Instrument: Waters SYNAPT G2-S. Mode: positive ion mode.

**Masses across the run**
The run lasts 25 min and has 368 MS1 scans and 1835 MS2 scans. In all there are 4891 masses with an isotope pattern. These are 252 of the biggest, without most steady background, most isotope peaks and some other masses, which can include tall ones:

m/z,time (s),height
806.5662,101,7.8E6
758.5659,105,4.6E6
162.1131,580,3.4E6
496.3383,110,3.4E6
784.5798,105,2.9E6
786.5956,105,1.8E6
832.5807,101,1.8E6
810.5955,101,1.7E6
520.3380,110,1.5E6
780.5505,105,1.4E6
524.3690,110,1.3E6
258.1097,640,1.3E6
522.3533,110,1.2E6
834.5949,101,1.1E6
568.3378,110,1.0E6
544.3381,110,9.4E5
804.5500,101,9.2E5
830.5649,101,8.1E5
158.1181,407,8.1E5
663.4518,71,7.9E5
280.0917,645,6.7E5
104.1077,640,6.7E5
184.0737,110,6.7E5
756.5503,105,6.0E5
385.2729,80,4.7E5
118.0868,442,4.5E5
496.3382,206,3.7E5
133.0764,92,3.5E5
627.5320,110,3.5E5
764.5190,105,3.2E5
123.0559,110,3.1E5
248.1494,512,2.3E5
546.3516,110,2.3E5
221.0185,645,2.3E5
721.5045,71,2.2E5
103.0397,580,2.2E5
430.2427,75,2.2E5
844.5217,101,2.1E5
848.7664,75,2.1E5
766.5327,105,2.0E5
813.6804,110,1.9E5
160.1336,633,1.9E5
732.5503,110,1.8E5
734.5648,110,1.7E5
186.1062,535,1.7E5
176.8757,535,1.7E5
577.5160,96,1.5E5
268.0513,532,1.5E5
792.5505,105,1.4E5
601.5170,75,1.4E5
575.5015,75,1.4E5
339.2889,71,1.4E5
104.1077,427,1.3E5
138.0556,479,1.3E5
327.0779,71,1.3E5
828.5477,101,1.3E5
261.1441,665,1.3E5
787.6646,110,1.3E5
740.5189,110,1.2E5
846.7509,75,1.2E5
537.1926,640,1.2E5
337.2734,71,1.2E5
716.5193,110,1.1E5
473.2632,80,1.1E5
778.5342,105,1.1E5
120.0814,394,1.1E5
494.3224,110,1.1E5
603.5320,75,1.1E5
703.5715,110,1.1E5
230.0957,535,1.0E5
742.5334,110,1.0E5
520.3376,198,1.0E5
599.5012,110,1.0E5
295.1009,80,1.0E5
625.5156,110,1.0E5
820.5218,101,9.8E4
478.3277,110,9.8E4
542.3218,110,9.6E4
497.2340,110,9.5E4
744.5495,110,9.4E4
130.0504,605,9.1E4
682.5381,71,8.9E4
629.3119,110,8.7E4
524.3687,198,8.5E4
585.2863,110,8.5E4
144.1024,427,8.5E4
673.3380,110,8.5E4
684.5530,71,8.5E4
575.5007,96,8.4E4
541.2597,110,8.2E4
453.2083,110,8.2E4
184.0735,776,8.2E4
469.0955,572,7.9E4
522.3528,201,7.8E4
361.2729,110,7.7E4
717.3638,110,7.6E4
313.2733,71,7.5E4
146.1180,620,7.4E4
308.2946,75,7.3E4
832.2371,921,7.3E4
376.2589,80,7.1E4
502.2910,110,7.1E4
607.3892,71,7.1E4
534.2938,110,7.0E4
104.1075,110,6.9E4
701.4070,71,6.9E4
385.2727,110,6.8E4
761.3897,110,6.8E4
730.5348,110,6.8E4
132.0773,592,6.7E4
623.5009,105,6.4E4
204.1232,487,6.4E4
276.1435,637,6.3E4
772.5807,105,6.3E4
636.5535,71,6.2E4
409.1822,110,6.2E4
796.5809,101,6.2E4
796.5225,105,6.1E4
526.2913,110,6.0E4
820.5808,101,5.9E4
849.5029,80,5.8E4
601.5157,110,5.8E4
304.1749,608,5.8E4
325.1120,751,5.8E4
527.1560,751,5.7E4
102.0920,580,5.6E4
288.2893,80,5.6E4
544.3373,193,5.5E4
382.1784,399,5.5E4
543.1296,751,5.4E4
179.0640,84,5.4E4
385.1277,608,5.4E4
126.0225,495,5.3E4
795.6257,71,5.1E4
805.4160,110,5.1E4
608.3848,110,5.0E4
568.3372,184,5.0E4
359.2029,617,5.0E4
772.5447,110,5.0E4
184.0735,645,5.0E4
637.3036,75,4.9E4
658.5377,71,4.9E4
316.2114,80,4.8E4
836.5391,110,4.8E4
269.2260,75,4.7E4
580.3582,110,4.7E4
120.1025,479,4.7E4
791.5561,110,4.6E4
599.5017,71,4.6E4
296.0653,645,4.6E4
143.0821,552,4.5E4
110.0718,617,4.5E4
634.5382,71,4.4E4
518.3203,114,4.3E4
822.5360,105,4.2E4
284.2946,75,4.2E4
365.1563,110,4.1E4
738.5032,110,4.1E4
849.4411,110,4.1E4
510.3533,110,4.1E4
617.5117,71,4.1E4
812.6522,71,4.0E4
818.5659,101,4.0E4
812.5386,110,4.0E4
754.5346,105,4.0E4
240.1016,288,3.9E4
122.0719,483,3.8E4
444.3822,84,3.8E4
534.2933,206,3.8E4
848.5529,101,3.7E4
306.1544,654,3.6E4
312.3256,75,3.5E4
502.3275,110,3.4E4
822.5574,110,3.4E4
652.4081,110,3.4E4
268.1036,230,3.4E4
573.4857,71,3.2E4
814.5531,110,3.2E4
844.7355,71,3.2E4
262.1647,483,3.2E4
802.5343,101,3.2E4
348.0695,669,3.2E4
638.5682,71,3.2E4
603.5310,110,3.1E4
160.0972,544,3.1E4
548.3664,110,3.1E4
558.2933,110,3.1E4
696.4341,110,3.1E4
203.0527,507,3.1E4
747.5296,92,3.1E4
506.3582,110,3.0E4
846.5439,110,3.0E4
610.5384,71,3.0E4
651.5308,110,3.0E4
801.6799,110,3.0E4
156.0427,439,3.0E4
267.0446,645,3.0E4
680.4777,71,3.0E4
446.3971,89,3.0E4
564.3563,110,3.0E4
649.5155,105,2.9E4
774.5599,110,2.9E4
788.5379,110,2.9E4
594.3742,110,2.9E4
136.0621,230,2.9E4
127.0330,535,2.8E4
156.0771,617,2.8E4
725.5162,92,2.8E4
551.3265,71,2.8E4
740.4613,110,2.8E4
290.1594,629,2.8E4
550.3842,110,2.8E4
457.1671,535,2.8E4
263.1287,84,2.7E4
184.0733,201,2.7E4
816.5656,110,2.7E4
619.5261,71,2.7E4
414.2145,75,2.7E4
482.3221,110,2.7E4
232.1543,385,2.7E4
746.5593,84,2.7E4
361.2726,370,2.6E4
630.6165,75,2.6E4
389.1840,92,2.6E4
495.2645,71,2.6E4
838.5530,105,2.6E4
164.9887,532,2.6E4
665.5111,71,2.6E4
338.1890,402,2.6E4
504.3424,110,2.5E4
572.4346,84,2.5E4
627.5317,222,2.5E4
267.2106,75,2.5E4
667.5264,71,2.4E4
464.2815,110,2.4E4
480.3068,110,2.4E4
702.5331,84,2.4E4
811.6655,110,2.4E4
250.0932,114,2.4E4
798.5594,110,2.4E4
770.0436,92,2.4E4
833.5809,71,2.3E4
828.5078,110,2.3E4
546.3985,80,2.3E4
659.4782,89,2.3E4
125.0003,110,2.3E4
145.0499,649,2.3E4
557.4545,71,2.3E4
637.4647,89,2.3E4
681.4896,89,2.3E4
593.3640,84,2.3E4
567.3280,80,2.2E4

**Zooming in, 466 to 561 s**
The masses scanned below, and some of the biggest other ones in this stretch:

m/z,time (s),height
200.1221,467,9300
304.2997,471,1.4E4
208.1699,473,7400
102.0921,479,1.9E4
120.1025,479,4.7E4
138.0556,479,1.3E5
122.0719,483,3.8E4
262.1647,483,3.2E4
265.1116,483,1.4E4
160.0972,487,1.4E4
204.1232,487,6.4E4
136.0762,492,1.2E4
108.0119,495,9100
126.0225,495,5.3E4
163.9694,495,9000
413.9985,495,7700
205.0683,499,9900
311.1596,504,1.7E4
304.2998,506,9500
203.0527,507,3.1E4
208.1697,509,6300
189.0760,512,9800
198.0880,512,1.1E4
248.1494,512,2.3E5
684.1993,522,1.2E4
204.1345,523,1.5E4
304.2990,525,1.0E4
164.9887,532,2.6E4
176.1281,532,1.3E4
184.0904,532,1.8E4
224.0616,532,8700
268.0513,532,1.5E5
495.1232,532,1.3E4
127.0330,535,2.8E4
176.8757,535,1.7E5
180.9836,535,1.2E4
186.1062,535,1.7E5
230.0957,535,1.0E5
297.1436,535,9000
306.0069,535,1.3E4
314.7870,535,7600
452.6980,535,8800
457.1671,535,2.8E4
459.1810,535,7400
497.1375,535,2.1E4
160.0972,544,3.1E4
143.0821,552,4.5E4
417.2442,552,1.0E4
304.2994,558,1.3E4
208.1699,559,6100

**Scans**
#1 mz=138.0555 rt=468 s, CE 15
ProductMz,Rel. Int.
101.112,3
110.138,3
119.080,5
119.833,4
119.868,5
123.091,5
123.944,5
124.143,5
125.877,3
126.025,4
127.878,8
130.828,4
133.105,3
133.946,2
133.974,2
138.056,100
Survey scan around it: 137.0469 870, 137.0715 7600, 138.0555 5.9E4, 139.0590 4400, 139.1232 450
Ion formula probably C7H8NO2+. A better scan would help confirm this.

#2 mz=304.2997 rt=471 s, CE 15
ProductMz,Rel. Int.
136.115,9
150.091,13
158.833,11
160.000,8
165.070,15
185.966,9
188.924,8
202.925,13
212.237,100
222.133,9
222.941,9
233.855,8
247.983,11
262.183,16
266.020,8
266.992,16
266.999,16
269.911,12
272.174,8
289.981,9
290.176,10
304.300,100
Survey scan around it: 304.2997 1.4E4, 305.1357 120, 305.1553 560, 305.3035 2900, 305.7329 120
Tentatively Benzododecinium, CCCCCCCCCCCC[N+](C)(C)Cc1ccccc1 or a related isomer (C21H38N, [M]+).

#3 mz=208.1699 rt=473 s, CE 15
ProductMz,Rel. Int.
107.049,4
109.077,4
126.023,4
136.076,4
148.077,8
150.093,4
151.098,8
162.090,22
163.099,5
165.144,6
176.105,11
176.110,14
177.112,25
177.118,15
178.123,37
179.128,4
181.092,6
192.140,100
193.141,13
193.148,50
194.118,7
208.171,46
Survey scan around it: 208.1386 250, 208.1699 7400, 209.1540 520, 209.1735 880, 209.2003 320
Ion formula probably C13H22NO+. Estimated probability 0.57.
Chance of each structure for C13H21NO [M+H]+:
- CC(C)(C)c1ccc(O)c(C(C)(C)C)n1 (in silico), p=0.14
- something else, p=0.86
Fragment ions:
- 107.049 C7H7O+ (C6H15N lost)
- 178.123 C11H16NO+ (C2H6 lost)
- 192.140 C12H18NO+ (CH4 lost)
- 193.148 C12H19NO+•
- 208.171 C13H22NO+ (precursor)

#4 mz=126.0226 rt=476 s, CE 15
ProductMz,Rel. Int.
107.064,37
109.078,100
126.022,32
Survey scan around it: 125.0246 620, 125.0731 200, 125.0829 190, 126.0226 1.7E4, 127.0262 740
Ion formula probably C2H8NO3S+. A better scan would help confirm this. Much of the strong signal is not assigned to this ion.

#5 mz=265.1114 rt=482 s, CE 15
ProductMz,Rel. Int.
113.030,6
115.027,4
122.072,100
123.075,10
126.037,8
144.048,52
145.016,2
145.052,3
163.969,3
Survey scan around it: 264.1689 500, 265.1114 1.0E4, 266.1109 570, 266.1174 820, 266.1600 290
[M]+ of Thiamine (C12H17N4OS); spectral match. [nH]1c(C)ncc(C[n+]2csc(CCO)c2C)c1=N.
Fragment ions:
- 122.072 C6H8N3+ from *Cc1cnc(C)[nH]c1=N
- 126.037 C6H8NS+ (C6H9N3O lost)
- 144.048 C6H10NOS+ (C6H7N3 lost)

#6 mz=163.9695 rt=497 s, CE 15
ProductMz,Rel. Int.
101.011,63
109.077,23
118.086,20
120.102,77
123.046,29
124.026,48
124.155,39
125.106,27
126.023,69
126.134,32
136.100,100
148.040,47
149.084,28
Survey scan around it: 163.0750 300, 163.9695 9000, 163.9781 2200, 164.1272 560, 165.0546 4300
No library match. No formula scored well.

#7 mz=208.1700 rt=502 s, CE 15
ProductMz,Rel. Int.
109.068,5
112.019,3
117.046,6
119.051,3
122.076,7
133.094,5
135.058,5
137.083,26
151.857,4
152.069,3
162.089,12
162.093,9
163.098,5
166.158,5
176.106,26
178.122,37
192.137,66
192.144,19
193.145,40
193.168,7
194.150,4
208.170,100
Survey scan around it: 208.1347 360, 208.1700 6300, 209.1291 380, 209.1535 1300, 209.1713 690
Ion formula probably C13H22NO+. A better scan would help confirm this.

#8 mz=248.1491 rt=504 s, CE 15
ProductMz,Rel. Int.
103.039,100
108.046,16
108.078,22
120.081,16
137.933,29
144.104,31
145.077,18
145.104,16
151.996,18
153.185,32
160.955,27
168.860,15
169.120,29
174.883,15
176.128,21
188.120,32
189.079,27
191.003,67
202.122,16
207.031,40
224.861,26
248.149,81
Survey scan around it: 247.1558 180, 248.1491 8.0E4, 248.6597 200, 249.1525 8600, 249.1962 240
Ion formula probably C11H22NO5+. Much of the strong signal is not assigned to this ion.

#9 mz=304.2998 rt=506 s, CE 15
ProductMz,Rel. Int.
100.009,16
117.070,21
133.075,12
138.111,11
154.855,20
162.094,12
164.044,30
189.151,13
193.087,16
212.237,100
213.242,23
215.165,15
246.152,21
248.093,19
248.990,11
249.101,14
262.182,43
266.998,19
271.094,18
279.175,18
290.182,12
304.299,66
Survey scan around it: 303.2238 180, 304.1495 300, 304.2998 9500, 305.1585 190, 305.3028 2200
Tentatively Benzododecinium, CCCCCCCCCCCC[N+](C)(C)Cc1ccccc1 or a related isomer (C21H38N, [M]+). Much of the strong signal is not assigned to this ion.

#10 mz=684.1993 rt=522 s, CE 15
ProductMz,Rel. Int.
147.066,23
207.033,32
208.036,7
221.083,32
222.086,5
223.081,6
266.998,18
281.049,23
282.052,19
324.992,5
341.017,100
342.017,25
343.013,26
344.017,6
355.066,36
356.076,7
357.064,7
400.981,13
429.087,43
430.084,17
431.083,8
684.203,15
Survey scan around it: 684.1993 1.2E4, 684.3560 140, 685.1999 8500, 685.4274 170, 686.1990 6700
Reads as siloxane background ion. Estimated probability 0.95.

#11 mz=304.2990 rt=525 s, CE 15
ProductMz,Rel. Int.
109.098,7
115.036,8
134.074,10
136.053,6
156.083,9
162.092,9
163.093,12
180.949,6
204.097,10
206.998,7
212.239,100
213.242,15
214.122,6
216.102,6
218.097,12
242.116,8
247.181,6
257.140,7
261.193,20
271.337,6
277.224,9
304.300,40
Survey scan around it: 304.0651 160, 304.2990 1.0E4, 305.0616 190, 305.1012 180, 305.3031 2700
Tentatively Benzododecinium, CCCCCCCCCCCC[N+](C)(C)Cc1ccccc1 or a related isomer (C21H38N, [M]+). Estimated probability 0.57.
Fragment ions:
- 212.239 C14H30N+ (C7H8 lost)
- 304.300 C21H38N+ (precursor)

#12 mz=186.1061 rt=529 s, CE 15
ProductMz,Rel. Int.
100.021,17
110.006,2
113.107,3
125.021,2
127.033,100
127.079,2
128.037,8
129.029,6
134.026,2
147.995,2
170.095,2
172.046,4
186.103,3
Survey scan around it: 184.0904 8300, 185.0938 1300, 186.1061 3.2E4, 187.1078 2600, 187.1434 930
Ion formula probably C8H16N3S+. This spectrum alone may not be enough to confirm it. Estimated probability 0.59.
Fragment ions:
- 100.021 C4H6NS+ (C4H10N2 lost)
- 127.033 C5H7N2S+ (C3H9N lost)

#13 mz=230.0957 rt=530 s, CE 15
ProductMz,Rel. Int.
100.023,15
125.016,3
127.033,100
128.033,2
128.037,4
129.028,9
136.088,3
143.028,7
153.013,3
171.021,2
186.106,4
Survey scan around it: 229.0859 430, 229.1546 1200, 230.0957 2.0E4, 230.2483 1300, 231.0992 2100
Ion formula C9H16N3O2S+; adduct and structure open. Estimated probability 0.92. Class: Carboxylic acids and derivatives.
Fragment ions:
- 100.023 C4H6NS+ (C5H10N2O2 lost)
- 127.033 C5H7N2S+ (C4H9NO2 lost)
- 143.028 C5H7N2OS+ (C4H9NO lost)

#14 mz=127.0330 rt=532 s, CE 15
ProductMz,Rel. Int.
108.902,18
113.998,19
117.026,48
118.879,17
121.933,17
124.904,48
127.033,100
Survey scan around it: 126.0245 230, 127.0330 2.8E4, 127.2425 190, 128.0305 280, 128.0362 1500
Appears at about the same time as scan 12, which has this ion among its fragments, so it may be a piece formed before the scan. From this scan alone: Ion formula probably C5H7N2S+. Possibly formed in the source. Much of the strong signal is not assigned to this ion.

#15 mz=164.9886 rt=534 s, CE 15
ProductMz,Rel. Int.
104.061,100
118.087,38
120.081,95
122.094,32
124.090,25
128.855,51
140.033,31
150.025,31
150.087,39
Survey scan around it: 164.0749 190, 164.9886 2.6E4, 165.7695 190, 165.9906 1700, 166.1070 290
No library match. No formula scored well.

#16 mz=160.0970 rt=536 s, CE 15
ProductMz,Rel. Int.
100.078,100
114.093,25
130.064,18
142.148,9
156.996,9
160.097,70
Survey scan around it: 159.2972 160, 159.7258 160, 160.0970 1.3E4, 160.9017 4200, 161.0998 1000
Ion formula probably C7H14NO3+.

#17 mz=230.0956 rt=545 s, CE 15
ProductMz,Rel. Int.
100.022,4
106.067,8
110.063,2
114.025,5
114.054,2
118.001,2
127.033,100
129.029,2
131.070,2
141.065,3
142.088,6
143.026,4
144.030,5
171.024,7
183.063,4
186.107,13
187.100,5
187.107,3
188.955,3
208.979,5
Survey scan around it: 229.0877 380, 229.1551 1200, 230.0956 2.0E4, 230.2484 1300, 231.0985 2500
Ion formula C9H16N3O2S+; adduct and structure open. Estimated probability 0.96. Class: Carboxylic acids and derivatives. A better scan would help confirm this.
Fragment ions:
- 127.033 C5H7N2S+ (C4H9NO2 lost)
- 186.107 C8H16N3S+ (CO2 lost)

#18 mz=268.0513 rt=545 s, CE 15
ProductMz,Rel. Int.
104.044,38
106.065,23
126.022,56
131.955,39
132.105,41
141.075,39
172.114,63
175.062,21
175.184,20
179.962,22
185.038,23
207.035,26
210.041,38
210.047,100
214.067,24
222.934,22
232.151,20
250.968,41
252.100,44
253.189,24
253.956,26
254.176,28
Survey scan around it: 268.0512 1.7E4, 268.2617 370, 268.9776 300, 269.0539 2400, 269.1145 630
This mass peaks at the same time as that of scan 13, and the two masses fit one molecule, C9H15N3O2S, as [M+H]+ there and [M+K]+ here. That would make the ion C9H15KN3O2S+.

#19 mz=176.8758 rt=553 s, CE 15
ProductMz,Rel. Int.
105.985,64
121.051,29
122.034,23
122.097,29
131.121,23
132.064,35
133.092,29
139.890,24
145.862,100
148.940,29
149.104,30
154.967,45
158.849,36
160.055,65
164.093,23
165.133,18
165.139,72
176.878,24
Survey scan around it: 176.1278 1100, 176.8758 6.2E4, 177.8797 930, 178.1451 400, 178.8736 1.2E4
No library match. No formula scored well.

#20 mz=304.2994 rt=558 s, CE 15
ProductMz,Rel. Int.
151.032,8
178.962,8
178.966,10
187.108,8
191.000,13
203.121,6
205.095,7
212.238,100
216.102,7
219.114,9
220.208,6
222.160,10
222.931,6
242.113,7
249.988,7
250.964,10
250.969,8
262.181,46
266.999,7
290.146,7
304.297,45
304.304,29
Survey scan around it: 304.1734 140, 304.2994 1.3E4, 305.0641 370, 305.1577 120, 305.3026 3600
Tentatively Benzododecinium, CCCCCCCCCCCC[N+](C)(C)Cc1ccccc1 or a related isomer (C21H38N, [M]+). Estimated probability 0.57.
Fragment ions:
- 212.238 C14H30N+ (C7H8 lost)
- 304.297 C21H38N+ (precursor)
- 304.304 C21H38N+ (precursor)

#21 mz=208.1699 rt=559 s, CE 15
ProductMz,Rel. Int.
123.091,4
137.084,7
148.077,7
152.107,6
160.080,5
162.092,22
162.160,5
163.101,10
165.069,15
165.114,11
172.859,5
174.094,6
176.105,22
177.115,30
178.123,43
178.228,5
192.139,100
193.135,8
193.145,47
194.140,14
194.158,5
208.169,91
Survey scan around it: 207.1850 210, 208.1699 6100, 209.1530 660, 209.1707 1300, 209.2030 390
Ion formula probably C13H22NO+. Estimated probability 0.57.
Chance of each structure for C13H21NO [M+H]+:
- CC(C)(C)c1ccc(O)c(C(C)(C)C)n1 (in silico), p=0.13
- something else, p=0.87
Fragment ions:
- 152.107 C9H14NO+ (C4H8 lost)
- 165.114 C10H15NO+•
- 178.123 C11H16NO+ (C2H6 lost)
- 192.139 C12H18NO+ (CH4 lost)
- 193.145 C12H19NO+•
- 208.169 C13H22NO+ (precursor)

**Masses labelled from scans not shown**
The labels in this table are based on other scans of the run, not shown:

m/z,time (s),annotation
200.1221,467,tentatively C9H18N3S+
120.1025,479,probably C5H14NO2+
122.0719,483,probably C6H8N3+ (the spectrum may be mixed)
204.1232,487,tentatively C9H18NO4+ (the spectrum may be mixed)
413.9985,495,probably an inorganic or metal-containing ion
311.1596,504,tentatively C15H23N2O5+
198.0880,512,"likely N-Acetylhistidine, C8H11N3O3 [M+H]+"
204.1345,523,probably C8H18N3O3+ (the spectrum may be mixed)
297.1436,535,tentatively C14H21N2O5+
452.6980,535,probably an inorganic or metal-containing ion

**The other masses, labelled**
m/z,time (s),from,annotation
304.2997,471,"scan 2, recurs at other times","tentatively Benzododecinium or an isomer, C21H38N [M]+, usually a lab contaminant (perhaps background, or a peak's tail)"
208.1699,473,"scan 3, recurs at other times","tentatively C13H22NO+ (perhaps background, or a peak's tail)"
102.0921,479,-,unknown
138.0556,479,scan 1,tentatively C7H8NO2+
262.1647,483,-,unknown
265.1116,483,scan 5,"putatively Thiamine, C12H17N4OS [M]+"
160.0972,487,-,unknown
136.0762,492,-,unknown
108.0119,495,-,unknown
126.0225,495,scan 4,tentatively C2H8NO3S+ (the spectrum may be mixed)
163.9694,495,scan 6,unknown
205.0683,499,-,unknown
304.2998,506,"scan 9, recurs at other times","tentatively Benzododecinium or an isomer, C21H38N [M]+ (the spectrum may be mixed), usually a lab contaminant (perhaps background, or a peak's tail)"
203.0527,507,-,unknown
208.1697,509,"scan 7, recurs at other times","tentatively C13H22NO+ (perhaps background, or a peak's tail)"
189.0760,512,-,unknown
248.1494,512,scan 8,tentatively C11H22NO5+ (the spectrum may be mixed)
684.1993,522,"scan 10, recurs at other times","probably a siloxane background ion (perhaps background, or a peak's tail)"
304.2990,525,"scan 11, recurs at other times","tentatively Benzododecinium or an isomer, C21H38N [M]+, usually a lab contaminant (perhaps background, or a peak's tail)"
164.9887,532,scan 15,unknown
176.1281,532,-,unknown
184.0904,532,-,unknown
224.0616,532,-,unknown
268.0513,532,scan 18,"tentatively C9H15KN3O2S+ (the spectrum may be mixed), which with 230.0957, 459.1810 and 497.1375 fits [M+K]+ of C9H15N3O2S"
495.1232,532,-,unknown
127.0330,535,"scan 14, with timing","C5H7N2S+, probably an in-source fragment of the molecule that gives 186.1062 (tentatively C8H16N3S+)"
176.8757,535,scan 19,unknown
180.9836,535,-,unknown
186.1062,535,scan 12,tentatively C8H16N3S+
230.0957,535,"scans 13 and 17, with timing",probably [M+H]+ of the molecule that gives 268.0513 (tentatively C9H15N3O2S)
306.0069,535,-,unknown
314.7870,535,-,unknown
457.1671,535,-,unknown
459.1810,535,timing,probably [2M+H]+ of the molecule that gives 268.0513 (tentatively C9H15N3O2S)
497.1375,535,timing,probably [2M+K]+ of the molecule that gives 268.0513 (tentatively C9H15N3O2S)
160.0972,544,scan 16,tentatively C7H14NO3+
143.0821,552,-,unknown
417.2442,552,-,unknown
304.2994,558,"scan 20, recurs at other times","tentatively Benzododecinium or an isomer, C21H38N [M]+, usually a lab contaminant (perhaps background, or a peak's tail)"
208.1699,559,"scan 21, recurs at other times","tentatively C13H22NO+ (perhaps background, or a peak's tail)"

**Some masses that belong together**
- At 532 s, 4 masses probably come from one molecule, C9H15N3O2S: 268.0513 [M+K]+, 230.0957 [M+H]+, 459.1810 [2M+H]+ and 497.1375 [2M+K]+.